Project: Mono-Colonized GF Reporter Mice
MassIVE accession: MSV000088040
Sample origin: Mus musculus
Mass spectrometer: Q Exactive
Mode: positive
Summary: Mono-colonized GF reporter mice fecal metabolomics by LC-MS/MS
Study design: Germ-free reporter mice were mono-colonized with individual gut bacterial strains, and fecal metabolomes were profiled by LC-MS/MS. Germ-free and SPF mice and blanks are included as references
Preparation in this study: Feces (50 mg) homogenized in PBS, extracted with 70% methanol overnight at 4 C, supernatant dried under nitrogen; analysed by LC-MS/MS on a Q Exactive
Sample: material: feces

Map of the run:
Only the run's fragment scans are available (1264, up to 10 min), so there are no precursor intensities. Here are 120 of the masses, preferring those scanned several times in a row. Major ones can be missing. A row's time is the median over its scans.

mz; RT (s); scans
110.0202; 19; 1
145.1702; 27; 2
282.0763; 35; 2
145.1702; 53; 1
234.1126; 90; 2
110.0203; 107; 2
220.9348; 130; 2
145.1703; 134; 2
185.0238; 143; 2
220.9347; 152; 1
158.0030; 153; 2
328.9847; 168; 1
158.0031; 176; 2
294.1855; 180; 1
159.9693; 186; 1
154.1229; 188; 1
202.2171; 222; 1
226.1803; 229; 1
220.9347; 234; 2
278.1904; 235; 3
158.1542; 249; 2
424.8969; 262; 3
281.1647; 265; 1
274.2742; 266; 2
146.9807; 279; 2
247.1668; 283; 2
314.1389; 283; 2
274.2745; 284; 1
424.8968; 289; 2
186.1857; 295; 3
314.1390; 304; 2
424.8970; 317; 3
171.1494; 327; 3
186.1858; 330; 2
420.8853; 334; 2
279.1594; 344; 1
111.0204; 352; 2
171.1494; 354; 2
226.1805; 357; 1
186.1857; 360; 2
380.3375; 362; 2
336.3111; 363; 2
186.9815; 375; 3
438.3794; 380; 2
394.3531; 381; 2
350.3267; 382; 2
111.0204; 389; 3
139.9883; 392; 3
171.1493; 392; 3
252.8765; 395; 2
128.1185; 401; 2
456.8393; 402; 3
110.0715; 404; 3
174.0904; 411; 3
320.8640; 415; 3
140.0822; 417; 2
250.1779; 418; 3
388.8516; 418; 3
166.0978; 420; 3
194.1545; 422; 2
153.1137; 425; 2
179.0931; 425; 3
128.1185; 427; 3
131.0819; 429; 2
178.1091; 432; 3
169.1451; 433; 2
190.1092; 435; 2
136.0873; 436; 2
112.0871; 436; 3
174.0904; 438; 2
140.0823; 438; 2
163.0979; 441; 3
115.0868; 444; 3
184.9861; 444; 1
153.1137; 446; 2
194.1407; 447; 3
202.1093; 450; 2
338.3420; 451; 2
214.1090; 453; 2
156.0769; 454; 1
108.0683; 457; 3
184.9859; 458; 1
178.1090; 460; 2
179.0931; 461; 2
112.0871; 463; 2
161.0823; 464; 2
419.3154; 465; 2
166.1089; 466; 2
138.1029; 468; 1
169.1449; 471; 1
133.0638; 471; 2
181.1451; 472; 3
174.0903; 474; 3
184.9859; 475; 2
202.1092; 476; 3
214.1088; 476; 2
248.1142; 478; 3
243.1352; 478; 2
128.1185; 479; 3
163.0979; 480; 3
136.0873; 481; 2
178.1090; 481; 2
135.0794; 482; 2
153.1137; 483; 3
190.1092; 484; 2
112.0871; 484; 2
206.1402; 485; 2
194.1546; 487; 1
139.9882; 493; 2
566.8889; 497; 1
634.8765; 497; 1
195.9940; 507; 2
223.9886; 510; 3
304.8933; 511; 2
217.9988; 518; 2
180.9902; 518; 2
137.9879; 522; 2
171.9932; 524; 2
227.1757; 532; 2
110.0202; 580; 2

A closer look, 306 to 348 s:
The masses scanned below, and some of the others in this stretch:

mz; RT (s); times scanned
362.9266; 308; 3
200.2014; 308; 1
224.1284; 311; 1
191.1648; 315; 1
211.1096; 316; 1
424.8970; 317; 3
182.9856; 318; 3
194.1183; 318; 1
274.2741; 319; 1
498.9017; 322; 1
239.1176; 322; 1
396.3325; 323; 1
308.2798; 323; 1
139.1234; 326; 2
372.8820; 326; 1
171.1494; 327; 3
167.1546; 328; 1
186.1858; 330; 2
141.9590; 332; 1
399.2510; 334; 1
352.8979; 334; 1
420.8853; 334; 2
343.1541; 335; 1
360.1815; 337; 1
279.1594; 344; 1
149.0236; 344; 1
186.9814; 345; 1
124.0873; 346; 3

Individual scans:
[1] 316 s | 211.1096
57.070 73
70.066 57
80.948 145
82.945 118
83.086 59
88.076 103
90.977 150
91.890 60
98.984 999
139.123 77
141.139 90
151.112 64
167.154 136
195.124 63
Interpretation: [M+H]+ of C8H19O4P; a weak lead is Di-n-butyl phosphate, CCCCOP(=O)(O)OCCCC or something close to it. (p = 0.65). Likely class: Organic phosphoric acids and derivatives.
Candidates for C8H19O4P [M+H]+, with the chance of each: Di-n-butyl phosphate, CCCCOP(=O)(O)OCCCC (0.39) | 2-Ethylhexyl dihydrogen phosphate, CCCCC(CC)COP(=O)(O)O (0.08) | Octyl dihydrogen phosphate, CCCCCCCCOP(=O)(O)O (0.06) | other (0.47)
Peak formulas, by exact mass: 57.070: C4H9+ | 83.086: C6H11+ | 98.984: H4O4P+

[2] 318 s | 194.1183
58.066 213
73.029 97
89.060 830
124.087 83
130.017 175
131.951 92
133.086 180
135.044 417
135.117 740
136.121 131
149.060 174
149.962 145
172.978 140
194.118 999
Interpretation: Tentative composition C11H16NO2+. (p = 0.80).
Peak formulas, by exact mass: 58.066: C3H8N+ | 73.029: C3H5O2+ | 135.044: C8H7O2+ (C3H9N lost) | 135.117: C10H15+ (CHNO2 lost) | 149.060: C9H9O2+ (C2H7N lost) | 194.118: C11H16NO2+ precursor

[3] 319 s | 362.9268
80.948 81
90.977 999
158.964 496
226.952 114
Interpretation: Likely salt cluster ion. (p = 0.94)

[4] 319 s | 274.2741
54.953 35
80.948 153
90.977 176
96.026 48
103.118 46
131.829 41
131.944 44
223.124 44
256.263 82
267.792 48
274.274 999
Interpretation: Tentative composition C16H36NO2+.

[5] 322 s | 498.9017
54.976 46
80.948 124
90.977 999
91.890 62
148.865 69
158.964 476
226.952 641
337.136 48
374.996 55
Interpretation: Likely salt cluster ion. (p = 0.96)

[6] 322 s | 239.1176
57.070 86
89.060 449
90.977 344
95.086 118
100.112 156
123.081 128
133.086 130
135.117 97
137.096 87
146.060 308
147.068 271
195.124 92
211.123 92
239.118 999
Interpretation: Tentative composition C15H15N2O+. The call may need more than this one scan.

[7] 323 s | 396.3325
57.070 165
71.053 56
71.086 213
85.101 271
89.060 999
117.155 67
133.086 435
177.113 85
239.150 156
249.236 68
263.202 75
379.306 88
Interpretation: [M+NH4]+ of C20H42O6; a weak lead is 2-[2-[2-[2-(2-decoxyethoxy)ethoxy]ethoxy]ethoxy]ethanol, CCCCCCCCCCOCCOCCOCCOCCOCCO or something close to it. (p = 0.51). Likely class: Organooxygen compounds.
Peak formulas, by exact mass: 57.070: C4H9+ | 71.086: C5H11+ | 85.101: C6H13+ | 89.060: C4H9O2+ | 133.086: C6H13O3+ | 177.113: C8H17O4+ | 239.150: C10H23O6+ | 379.306: C20H43O6+ (NH3 lost)

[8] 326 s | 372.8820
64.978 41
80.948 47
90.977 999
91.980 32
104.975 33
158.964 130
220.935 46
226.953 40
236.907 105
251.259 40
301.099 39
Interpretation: Likely inorganic or metal-containing ion. (p = 0.80)

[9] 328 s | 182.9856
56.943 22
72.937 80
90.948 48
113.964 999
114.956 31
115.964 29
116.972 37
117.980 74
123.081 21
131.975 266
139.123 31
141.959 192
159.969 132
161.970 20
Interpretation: Likely inorganic or metal-containing ion. (p = 0.80)

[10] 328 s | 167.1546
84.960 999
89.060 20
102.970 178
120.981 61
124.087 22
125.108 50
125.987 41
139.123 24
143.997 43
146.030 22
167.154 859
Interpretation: Tentative composition C10H19N2+. The call may need more than this one scan. Much of the strong signal is not assigned to this ion.

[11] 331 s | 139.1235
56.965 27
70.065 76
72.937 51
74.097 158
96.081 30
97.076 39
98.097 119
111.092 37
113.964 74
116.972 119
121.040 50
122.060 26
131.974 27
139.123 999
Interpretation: Tentative composition C8H15N2+. The call may need more than this one scan.

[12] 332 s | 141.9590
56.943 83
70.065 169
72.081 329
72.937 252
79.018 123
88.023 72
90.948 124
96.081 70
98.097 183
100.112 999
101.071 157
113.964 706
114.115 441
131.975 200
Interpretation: Precursor loses CO to 113.964.

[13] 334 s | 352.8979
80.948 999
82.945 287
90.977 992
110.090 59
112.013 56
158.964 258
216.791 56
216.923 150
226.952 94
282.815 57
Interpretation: Likely inorganic or metal-containing ion. (p = 0.80)

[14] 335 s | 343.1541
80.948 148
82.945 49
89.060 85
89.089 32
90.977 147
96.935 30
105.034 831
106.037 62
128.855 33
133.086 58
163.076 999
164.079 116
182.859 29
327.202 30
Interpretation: [M+H]+ of C20H22O5; a weak lead is Di(propylene glycol) dibenzoate, CC(COCC(C)OC(=O)c1ccccc1)OC(=O)c1ccccc1 or something close to it. (p = 0.68). Likely class: Benzene and substituted derivatives. This scan alone may not settle the call.
Candidates for C20H22O5 [M+H]+, with the chance of each: Di(propylene glycol) dibenzoate, CC(COCC(C)OC(=O)c1ccccc1)OC(=O)c1ccccc1 (0.39) | 2-(2-benzoyloxypropoxy)propyl benzoate, CC(COC(=O)c1ccccc1)OCC(C)OC(=O)c1ccccc1 (0.16) | 3-(3-benzoyloxypropoxy)propyl benzoate, O=C(OCCCOCCCOC(=O)c1ccccc1)c1ccccc1 (0.11) | 2-(1-benzoyloxypropan-2-yloxy)propyl benzoate, CC(COC(=O)c1ccccc1)OC(C)COC(=O)c1ccccc1 (0.05) | 1-(1-benzoyloxypropoxy)propyl benzoate, CCC(OC(=O)c1ccccc1)OC(CC)OC(=O)c1ccccc1 (0.04) | other (0.25)
Peak formulas, by exact mass: 105.034: C7H5O+ | 163.076: C10H11O2+

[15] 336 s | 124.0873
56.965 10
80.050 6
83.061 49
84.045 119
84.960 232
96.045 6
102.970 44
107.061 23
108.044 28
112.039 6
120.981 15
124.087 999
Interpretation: Tentative composition C6H10N3+. The call may need more than this one scan.

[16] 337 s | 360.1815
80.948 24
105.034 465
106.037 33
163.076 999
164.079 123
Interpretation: Comes out with scan 14, and the two masses fit one molecule, C20H22O5, as [M+H]+ there and [M+NH4]+ here. The ion is then C20H26NO5+.
Peak formulas, by exact mass: 105.034: C7H5O+ | 163.076: C10H11O2+

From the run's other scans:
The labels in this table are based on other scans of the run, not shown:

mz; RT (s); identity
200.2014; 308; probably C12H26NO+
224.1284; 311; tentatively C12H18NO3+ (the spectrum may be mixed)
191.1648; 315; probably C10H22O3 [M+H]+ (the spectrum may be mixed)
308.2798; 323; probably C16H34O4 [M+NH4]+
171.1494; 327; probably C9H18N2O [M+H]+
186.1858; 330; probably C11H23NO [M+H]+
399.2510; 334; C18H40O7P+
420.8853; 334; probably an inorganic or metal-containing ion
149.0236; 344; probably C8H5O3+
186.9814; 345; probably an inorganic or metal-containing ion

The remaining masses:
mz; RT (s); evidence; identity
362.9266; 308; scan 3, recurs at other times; probably a salt cluster ion (perhaps background, or a peak's tail)
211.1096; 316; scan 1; tentatively Di-n-butyl phosphate or an isomer, C8H19O4P [M+H]+, usually a lab contaminant
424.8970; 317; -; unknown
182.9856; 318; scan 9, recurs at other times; probably an inorganic or metal-containing ion (perhaps background, or a peak's tail)
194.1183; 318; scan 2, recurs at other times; tentatively C11H16NO2+ (perhaps background, or a peak's tail)
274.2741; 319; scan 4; tentatively C16H36NO2+
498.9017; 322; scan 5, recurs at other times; probably a salt cluster ion (perhaps background, or a peak's tail)
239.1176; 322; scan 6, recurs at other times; tentatively C15H15N2O+ (perhaps background, or a peak's tail)
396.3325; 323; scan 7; tentatively 2-[2-[2-[2-(2-decoxyethoxy)ethoxy]ethoxy]ethoxy]ethanol or an isomer, C20H42O6 [M+NH4]+, usually a lab contaminant
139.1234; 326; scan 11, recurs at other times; tentatively C8H15N2+ (perhaps background, or a peak's tail)
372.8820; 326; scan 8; probably an inorganic or metal-containing ion
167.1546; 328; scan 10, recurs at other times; tentatively C10H19N2+ (the spectrum may be mixed) (perhaps background, or a peak's tail)
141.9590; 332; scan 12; unknown
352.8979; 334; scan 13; probably an inorganic or metal-containing ion
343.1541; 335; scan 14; tentatively Di(propylene glycol) dibenzoate or an isomer, C20H22O5 [M+H]+, usually a lab contaminant
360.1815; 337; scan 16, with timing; probably [M+NH4]+ of the molecule that gives 343.1541 (tentatively Di(propylene glycol) dibenzoate or an isomer), usually a lab contaminant
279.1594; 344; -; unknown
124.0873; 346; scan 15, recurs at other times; tentatively C6H10N3+ (perhaps background, or a peak's tail)

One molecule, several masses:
- At 335 s, 2 masses probably come from one molecule, tentatively Di(propylene glycol) dibenzoate or an isomer (C20H22O5), usually a lab contaminant: 343.1541 [M+H]+ and 360.1815 [M+NH4]+.